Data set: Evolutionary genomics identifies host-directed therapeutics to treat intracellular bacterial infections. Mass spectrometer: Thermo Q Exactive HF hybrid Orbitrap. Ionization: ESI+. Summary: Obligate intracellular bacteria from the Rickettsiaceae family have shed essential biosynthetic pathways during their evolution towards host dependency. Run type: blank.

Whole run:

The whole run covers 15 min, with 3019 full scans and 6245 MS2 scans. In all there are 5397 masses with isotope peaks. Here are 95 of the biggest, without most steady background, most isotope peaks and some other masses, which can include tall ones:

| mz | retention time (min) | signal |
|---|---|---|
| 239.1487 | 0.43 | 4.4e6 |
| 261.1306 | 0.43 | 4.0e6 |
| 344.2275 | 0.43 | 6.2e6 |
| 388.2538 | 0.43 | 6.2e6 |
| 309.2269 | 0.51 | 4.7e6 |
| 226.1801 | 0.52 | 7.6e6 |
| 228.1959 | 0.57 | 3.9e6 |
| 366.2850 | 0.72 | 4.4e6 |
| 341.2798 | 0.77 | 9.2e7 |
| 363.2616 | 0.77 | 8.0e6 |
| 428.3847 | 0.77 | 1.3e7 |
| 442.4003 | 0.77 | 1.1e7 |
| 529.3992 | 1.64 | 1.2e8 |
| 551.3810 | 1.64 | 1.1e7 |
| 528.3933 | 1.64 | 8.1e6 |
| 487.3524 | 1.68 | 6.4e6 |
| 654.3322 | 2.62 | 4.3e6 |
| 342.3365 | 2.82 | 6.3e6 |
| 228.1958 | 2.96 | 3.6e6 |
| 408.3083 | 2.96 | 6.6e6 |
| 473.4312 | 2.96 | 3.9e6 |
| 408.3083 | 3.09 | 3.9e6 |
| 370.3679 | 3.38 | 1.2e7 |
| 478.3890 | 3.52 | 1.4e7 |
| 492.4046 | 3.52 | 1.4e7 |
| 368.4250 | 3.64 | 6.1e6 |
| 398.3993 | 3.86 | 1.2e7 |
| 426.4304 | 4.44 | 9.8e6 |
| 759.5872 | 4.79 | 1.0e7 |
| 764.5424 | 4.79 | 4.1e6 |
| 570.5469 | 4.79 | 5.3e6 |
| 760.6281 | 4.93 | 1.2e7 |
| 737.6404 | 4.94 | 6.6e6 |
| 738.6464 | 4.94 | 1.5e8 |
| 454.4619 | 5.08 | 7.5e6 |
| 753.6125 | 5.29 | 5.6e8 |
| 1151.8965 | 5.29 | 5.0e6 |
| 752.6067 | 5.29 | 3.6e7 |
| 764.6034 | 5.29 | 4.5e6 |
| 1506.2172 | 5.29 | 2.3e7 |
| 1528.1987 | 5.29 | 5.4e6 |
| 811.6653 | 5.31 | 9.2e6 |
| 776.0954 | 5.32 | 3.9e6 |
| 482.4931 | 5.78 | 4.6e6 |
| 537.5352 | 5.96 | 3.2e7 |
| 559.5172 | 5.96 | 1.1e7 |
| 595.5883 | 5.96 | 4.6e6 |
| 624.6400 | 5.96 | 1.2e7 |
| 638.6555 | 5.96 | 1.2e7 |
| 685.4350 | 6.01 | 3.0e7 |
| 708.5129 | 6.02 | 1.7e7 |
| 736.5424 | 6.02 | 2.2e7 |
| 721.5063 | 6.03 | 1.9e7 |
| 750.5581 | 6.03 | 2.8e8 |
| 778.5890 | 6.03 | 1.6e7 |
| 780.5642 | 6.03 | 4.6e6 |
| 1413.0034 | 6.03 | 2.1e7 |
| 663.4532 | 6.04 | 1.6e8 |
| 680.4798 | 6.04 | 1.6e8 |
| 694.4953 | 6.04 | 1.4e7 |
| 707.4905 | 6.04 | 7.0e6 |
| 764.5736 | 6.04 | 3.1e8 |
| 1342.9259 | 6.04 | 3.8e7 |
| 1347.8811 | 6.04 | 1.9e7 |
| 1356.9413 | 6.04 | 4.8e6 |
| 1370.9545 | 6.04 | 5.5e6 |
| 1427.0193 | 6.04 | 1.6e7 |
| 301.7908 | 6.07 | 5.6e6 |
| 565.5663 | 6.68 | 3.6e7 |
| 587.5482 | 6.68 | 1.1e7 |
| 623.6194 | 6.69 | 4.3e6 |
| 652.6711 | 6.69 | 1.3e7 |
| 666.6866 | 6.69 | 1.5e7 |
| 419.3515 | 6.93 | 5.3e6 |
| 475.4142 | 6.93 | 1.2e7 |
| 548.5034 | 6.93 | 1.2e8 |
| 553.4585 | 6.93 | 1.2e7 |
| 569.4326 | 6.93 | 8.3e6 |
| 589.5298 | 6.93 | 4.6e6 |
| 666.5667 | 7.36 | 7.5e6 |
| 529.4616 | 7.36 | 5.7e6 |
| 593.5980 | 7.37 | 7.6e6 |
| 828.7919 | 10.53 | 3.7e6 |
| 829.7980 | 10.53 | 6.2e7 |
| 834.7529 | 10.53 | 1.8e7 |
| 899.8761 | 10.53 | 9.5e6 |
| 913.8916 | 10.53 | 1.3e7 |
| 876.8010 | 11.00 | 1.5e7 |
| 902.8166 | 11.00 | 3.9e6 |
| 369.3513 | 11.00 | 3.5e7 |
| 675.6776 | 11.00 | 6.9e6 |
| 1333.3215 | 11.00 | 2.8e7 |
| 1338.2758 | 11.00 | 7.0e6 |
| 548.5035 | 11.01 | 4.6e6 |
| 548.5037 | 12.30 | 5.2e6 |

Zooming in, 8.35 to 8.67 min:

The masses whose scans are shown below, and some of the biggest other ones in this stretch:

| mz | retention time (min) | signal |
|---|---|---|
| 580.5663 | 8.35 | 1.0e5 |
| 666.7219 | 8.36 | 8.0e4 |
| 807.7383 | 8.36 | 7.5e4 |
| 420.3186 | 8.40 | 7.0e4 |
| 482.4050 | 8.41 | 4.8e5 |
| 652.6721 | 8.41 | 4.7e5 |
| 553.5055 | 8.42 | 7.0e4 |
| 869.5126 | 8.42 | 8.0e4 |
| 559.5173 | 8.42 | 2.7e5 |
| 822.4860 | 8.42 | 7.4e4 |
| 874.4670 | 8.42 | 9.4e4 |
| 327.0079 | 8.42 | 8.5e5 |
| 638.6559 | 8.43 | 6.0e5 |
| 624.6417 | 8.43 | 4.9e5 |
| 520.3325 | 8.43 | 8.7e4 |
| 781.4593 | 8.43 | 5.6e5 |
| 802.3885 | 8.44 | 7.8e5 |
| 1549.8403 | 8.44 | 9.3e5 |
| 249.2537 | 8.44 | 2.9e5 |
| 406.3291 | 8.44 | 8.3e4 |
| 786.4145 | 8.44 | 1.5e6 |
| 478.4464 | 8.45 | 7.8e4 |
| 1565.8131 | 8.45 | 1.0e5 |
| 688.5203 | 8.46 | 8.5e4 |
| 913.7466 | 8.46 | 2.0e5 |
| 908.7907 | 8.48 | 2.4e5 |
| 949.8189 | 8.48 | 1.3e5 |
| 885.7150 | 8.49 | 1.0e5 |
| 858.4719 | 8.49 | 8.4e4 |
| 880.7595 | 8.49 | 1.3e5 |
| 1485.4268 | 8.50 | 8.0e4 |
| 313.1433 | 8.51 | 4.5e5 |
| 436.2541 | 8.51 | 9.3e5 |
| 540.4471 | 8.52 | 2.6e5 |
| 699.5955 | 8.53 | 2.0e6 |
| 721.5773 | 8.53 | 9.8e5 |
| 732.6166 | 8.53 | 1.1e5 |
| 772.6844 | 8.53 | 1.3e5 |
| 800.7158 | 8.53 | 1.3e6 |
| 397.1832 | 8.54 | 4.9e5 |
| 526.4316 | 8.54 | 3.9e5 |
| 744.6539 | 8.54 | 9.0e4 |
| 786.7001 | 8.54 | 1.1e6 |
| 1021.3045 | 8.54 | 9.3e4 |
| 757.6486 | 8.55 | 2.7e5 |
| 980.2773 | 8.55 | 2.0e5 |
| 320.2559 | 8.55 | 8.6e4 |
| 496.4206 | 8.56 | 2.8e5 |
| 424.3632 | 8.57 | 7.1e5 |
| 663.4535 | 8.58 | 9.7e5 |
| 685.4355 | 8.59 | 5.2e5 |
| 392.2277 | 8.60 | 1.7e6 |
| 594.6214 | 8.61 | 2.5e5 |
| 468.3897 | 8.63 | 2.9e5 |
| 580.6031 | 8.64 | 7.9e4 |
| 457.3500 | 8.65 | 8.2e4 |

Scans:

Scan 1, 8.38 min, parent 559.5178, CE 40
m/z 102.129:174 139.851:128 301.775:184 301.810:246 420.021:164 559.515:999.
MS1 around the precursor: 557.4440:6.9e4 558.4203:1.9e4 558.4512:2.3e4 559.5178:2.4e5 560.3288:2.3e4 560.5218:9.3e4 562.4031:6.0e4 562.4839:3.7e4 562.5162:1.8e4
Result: Reads as inorganic or metal-containing ion.

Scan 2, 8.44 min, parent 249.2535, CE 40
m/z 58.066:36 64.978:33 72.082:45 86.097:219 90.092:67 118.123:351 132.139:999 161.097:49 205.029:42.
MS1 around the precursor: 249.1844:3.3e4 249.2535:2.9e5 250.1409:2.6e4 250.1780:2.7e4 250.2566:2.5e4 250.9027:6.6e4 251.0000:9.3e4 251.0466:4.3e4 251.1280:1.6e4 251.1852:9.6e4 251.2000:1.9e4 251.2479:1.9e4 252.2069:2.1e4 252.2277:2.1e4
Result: Small ions: 132.139 C7H18NO+, 118.123 C6H16NO+, 90.092 C4H12NO+.

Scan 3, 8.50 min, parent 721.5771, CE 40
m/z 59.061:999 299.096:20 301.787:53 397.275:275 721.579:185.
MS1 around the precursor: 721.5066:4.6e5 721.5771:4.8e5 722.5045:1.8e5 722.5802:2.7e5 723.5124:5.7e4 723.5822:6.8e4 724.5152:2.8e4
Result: Tentative composition C42H82NaO5S+. Another ion of the same compound would help confirm this. Much of the strong signal is not assigned to this ion.

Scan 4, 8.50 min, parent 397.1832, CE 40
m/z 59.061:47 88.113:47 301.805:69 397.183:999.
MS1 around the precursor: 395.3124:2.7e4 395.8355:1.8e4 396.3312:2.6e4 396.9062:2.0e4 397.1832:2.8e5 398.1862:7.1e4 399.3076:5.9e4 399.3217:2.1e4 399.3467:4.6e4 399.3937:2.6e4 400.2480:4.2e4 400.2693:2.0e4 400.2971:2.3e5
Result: The ion is C18H30NaO8+. Another ion of the same compound would help confirm this.

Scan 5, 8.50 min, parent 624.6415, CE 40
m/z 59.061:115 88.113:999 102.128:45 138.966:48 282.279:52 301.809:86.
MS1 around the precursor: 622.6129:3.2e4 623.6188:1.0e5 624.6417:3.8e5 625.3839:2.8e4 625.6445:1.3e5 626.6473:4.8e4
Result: Small ions: 88.113 C5H14N+, 59.061 C2H7N2+.

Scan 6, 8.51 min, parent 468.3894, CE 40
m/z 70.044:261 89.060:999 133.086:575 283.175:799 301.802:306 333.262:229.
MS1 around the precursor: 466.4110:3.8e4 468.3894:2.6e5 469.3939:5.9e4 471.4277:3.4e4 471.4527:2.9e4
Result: Tentative composition C24H54NO7+. A better scan would help confirm this.

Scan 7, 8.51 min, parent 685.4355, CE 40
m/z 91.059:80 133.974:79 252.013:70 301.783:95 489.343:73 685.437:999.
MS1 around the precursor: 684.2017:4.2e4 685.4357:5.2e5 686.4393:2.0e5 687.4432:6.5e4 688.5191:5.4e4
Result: The ion is C42H63NaO4P+. Another ion of the same compound would help confirm this.

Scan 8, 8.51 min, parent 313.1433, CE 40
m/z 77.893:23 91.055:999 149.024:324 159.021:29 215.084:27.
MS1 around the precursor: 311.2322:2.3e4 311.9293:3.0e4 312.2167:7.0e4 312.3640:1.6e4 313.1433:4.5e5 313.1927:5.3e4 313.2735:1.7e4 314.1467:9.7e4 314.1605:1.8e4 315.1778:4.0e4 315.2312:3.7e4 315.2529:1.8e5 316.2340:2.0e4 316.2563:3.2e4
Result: [M+H]+ of C19H20O4; probably Benzyl butyl phthalate, CCCCOC(=O)c1ccccc1C(=O)OCc1ccccc1 or a near isomer. Class: Benzene and substituted derivatives.
Peaks: 149.024 C8H5O3+; 91.055 C7H7+

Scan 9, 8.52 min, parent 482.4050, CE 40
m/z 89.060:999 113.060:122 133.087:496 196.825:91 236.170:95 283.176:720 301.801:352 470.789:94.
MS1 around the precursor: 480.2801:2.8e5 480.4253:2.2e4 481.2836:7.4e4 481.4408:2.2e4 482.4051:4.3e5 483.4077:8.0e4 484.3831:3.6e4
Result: Ion C25H56NO7+, likely [M+NH4]+ of C25H52O7; structure open. Class: Organooxygen compounds.
Peaks: 283.176 C12H27O7+; 113.060 C6H9O2+
Possible structures for C25H52O7 [M+NH4]+ (probability): 0.28 CCCCCCCCCCCCCOCCOCCOCCOCCOCCOCCO; 0.06 CCCCCCCCCCCC(C)OCCOCCOCCOCCOCCOCCO (in silico); 0.66 other

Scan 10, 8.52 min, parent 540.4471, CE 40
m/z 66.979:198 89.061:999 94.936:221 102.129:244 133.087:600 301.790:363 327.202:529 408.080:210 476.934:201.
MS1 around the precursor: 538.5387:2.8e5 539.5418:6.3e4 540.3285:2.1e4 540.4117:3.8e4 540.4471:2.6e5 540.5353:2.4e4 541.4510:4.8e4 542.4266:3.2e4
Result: Tentative composition C29H58N5O4+. The call may need more than this one scan.
Peaks: 102.129 C6H16N+

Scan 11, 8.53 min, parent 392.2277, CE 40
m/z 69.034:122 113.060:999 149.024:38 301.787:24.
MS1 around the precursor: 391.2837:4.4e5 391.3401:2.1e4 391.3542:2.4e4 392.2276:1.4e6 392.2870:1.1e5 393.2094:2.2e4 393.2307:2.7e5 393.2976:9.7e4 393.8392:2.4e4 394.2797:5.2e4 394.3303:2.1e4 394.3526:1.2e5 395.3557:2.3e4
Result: [M+NH4]+ of C18H30O8; a weak lead is C=C(C)C(=O)OCCOCCOCCOCCOCCOC(=O)C(=C)C or something close to it.
Peaks: 113.060 C6H9O2+; 69.034 C4H5O+
Possible structures for C18H30O8 [M+NH4]+ (probability): 0.37 C=C(C)C(=O)OCCOCCOCCOCCOCCOC(=O)C(=C)C; 0.63 other

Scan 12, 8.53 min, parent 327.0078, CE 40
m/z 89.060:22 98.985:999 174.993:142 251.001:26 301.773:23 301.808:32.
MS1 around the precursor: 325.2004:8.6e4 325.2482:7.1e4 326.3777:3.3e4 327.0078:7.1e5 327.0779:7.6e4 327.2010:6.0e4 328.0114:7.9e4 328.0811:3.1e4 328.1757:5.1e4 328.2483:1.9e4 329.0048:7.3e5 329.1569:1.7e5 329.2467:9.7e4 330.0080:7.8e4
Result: Tentative composition C9H19Cl3O4P+.

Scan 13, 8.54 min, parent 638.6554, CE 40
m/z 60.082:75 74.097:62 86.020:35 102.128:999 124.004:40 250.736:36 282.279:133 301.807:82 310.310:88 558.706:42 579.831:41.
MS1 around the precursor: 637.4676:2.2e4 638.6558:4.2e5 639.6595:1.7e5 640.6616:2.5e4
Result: Small ions: 102.128 C6H16N+, 74.097 C4H12N+. Candidate ion formulas, none certain: C40H84N3O2+ 0.12.

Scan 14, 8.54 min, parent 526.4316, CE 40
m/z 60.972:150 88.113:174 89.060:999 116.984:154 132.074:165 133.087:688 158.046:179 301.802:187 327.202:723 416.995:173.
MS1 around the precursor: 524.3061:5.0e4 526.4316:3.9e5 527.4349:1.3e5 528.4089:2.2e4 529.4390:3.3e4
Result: Ion C27H60NO8+, likely [M+NH4]+ of C27H56O8; structure open. Class: Organooxygen compounds.
Peaks: 158.046 C6H8NO4+
Possible structures for C27H56O8 [M+NH4]+ (probability): 0.26 CCCCCCCCCCCCCOCCOCCOCCOCCOCCOCCOCCO; 0.06 CCCCCCCCCCCC(C)OCCOCCOCCOCCOCCOCCOCCO (in silico); 0.68 other

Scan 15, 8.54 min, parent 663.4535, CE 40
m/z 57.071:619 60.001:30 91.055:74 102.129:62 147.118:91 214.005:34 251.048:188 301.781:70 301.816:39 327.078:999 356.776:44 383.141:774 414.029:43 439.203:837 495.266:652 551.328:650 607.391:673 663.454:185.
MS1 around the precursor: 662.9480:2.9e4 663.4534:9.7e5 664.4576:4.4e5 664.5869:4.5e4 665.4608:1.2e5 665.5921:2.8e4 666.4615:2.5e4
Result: Small ions: 147.118 C11H15+, 102.129 C6H16N+, 91.055 C7H7+, 57.071 C4H9+.

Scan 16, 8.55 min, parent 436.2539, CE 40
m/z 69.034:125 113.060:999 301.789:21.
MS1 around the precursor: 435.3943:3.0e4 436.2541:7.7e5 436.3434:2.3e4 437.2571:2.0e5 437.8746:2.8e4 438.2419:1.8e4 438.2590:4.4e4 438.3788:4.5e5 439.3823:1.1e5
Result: Ion C20H38NO9+, likely [M+NH4]+ of C20H34O9; structure open. Class: Carboxylic acids and derivatives.
Peaks: 113.060 C6H9O2+; 69.034 C4H5O+
Possible structures for C20H34O9 [M+NH4]+ (probability): 0.57 C=C(C)C(=O)OCCOCCOCCOCCOCCOCCOC(=O)C(=C)C; 0.43 other

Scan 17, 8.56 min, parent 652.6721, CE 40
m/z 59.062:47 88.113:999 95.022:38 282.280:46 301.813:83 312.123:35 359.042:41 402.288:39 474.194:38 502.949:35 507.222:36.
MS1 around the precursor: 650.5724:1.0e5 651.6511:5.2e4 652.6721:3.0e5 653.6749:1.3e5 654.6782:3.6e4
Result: Small ions: 88.113 C5H14N+. Candidate ion formulas, none certain: C41H86N3O2+ 0.14.

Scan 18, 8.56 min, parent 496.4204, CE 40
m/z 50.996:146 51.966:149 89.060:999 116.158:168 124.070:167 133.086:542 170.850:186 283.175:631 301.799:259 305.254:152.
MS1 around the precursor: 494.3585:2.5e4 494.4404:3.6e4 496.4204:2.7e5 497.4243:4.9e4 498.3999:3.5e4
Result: The ion is C26H58NO7+. A better scan would help confirm this.

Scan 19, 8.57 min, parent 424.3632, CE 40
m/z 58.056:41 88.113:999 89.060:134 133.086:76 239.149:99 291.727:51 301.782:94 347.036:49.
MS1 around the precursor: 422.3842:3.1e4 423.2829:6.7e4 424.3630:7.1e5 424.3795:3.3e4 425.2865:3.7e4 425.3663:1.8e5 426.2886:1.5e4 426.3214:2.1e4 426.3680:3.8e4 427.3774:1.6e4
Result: Tentative composition C22H50NO6+.

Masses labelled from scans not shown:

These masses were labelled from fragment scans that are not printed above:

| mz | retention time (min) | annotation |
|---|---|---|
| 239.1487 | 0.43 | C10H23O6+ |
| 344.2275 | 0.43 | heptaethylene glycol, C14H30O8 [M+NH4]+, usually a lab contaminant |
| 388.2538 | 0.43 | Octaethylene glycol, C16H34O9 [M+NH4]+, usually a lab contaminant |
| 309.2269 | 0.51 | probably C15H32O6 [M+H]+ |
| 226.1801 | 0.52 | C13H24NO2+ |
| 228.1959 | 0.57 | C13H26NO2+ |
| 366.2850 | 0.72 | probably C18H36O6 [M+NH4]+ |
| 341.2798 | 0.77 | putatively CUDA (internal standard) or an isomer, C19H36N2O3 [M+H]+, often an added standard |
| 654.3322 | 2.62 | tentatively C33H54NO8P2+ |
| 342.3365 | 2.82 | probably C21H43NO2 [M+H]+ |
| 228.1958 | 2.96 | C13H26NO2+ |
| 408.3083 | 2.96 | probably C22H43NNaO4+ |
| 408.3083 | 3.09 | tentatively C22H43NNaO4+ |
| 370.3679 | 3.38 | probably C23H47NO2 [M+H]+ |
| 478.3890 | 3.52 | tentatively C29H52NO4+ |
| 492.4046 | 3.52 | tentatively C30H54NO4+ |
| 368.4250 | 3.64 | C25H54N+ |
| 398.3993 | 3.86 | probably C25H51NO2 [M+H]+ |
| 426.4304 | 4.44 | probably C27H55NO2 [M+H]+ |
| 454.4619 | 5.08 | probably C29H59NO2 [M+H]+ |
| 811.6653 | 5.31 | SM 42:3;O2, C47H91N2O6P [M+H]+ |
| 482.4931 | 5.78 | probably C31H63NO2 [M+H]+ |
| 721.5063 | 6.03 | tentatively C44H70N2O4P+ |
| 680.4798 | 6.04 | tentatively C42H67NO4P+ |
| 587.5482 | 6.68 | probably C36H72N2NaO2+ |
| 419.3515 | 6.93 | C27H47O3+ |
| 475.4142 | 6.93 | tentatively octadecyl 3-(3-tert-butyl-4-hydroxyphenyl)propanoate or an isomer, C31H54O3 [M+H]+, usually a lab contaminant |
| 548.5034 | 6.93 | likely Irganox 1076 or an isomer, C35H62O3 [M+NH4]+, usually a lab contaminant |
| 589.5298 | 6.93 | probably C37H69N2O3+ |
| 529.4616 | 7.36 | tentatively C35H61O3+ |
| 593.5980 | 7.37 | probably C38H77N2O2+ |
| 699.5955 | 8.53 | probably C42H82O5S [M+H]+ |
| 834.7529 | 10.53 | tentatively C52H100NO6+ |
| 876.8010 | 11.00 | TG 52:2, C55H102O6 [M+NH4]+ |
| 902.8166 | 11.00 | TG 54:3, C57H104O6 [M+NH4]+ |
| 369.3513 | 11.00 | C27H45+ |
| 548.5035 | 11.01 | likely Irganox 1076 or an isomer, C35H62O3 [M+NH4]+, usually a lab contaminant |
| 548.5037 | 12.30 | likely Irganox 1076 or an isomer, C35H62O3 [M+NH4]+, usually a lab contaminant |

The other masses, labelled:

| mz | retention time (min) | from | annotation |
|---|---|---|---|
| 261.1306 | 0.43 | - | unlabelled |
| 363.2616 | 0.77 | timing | probably [M+Na]+ of the molecule that gives 341.2798 (putatively CUDA (internal standard) or an isomer), often an added standard |
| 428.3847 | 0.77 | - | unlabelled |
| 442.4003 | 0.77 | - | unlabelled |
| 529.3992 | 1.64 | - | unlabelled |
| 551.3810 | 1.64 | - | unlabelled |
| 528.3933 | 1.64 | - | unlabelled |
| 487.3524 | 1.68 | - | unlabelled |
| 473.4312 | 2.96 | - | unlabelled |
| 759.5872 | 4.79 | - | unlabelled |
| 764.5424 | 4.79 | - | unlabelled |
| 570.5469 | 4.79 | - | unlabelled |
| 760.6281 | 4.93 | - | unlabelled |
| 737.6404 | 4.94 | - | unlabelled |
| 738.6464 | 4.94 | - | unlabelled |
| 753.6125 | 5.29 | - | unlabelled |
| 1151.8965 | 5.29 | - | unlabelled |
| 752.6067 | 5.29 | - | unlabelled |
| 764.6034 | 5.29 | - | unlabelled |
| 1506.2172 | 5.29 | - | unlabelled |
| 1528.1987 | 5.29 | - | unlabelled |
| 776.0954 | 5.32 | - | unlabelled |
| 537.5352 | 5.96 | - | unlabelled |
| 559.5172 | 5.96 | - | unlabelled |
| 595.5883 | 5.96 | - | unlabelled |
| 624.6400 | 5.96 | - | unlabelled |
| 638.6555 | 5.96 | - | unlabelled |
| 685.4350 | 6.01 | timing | probably [M+Na]+ of the molecule that gives 680.4798 (tentatively C42H63O4P) |
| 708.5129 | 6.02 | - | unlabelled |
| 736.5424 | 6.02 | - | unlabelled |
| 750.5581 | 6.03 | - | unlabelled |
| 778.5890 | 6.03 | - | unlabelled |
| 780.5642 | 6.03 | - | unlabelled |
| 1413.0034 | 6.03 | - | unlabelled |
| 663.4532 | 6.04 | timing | probably [M+H]+ of the molecule that gives 680.4798 (tentatively C42H63O4P) |
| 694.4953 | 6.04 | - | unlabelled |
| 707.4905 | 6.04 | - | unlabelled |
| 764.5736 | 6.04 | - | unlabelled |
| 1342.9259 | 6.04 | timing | probably [2M+NH4]+ of the molecule that gives 680.4798 (tentatively C42H63O4P) |
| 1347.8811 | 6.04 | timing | probably [2M+Na]+ of the molecule that gives 680.4798 (tentatively C42H63O4P) |
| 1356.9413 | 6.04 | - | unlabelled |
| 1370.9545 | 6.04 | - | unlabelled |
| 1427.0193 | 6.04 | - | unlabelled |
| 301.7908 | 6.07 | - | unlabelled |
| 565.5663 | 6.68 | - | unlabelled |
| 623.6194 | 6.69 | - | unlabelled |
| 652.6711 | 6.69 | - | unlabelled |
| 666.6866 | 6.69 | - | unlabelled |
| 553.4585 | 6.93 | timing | probably [M+Na]+ of the molecule that gives 548.5034 (likely Irganox 1076 or an isomer), usually a lab contaminant |
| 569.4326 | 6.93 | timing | probably [M+K]+ of the molecule that gives 548.5034 (likely Irganox 1076 or an isomer), usually a lab contaminant |
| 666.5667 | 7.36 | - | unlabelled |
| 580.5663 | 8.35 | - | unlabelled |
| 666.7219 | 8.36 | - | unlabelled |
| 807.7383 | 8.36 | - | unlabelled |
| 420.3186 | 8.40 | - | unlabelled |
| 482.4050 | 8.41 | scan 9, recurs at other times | probably C25H52O7 [M+NH4]+ (perhaps background, or a peak's tail) |
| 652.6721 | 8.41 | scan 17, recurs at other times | unlabelled (perhaps background, or a peak's tail) |
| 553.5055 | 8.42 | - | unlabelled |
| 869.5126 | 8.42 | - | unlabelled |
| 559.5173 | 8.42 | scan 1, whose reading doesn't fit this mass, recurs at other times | unlabelled (perhaps background, or a peak's tail) |
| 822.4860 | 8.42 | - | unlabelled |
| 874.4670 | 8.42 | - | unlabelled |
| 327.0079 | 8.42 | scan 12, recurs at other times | tentatively C9H19Cl3O4P+ (perhaps background, or a peak's tail) |
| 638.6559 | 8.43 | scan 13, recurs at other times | unlabelled (perhaps background, or a peak's tail) |
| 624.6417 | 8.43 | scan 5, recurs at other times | unlabelled (perhaps background, or a peak's tail) |
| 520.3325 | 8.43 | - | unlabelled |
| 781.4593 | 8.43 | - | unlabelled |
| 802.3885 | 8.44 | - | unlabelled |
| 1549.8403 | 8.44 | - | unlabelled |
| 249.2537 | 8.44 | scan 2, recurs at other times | unlabelled (perhaps background, or a peak's tail) |
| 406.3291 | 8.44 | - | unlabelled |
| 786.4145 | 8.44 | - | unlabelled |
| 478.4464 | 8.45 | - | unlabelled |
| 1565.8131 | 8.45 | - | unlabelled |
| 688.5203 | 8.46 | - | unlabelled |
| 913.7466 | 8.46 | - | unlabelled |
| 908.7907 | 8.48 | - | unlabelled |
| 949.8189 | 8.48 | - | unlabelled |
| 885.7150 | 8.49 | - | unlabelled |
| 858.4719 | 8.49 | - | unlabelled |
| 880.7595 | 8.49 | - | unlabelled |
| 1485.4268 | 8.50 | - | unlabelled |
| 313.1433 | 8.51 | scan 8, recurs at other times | likely Benzyl butyl phthalate or an isomer, C19H20O4 [M+H]+, usually a lab contaminant (perhaps background, or a peak's tail) |
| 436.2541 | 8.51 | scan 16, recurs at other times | probably C20H34O9 [M+NH4]+ (perhaps background, or a peak's tail) |
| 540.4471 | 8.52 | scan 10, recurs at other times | tentatively C29H58N5O4+ (perhaps background, or a peak's tail) |
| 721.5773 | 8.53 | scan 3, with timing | probably [M+Na]+ of the molecule that gives 699.5955 (C42H82O5S) |
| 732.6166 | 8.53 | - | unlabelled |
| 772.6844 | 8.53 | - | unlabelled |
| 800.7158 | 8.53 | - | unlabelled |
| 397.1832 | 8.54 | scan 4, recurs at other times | probably C18H30NaO8+ (perhaps background, or a peak's tail) |
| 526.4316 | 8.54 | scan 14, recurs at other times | probably C27H56O8 [M+NH4]+ (perhaps background, or a peak's tail) |
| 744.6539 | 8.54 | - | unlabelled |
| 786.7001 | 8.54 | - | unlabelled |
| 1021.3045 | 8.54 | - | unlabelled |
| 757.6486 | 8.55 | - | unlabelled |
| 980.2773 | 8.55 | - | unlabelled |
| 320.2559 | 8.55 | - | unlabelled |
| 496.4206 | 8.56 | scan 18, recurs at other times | probably C26H58NO7+ (perhaps background, or a peak's tail) |
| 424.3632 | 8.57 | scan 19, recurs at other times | tentatively C22H50NO6+ (perhaps background, or a peak's tail) |
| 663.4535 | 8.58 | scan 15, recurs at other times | unlabelled (perhaps background, or a peak's tail) |
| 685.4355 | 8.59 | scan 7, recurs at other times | probably C42H63NaO4P+ (perhaps background, or a peak's tail) |
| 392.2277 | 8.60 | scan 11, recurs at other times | tentatively C=C(C)C(=O)OCCOCCOCCOCCOCCOC(=O)C(=C)C or an isomer, C18H30O8 [M+NH4]+, usually a lab contaminant (perhaps background, or a peak's tail) |
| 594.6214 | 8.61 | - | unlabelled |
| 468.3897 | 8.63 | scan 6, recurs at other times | tentatively C24H54NO7+ (perhaps background, or a peak's tail) |
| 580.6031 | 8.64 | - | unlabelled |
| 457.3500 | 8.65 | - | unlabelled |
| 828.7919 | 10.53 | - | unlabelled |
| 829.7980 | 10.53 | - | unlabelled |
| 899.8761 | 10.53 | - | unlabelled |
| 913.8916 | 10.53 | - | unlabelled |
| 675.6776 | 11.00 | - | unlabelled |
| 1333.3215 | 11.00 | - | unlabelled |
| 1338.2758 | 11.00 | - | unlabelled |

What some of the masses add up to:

- At 0.77 min, 2 masses probably come from one molecule, putatively CUDA (internal standard) or an isomer (C19H36N2O3), often an added standard: 341.2798 [M+H]+ and 363.2616 [M+Na]+.
- At 6.04 min, 5 masses probably come from one molecule, C42H63O4P: 680.4798 [M+NH4]+, 663.4532 [M+H]+, 685.4350 [M+Na]+, 1347.8811 [2M+Na]+ and 1342.9259 [2M+NH4]+.
- At 6.93 min, 3 masses probably come from one molecule, likely Irganox 1076 or an isomer (C35H62O3), usually a lab contaminant: 548.5034 [M+NH4]+, 553.4585 [M+Na]+ and 569.4326 [M+K]+.
- At 8.53 min, 2 masses probably come from one molecule, C42H82O5S: 699.5955 [M+H]+ and 721.5773 [M+Na]+.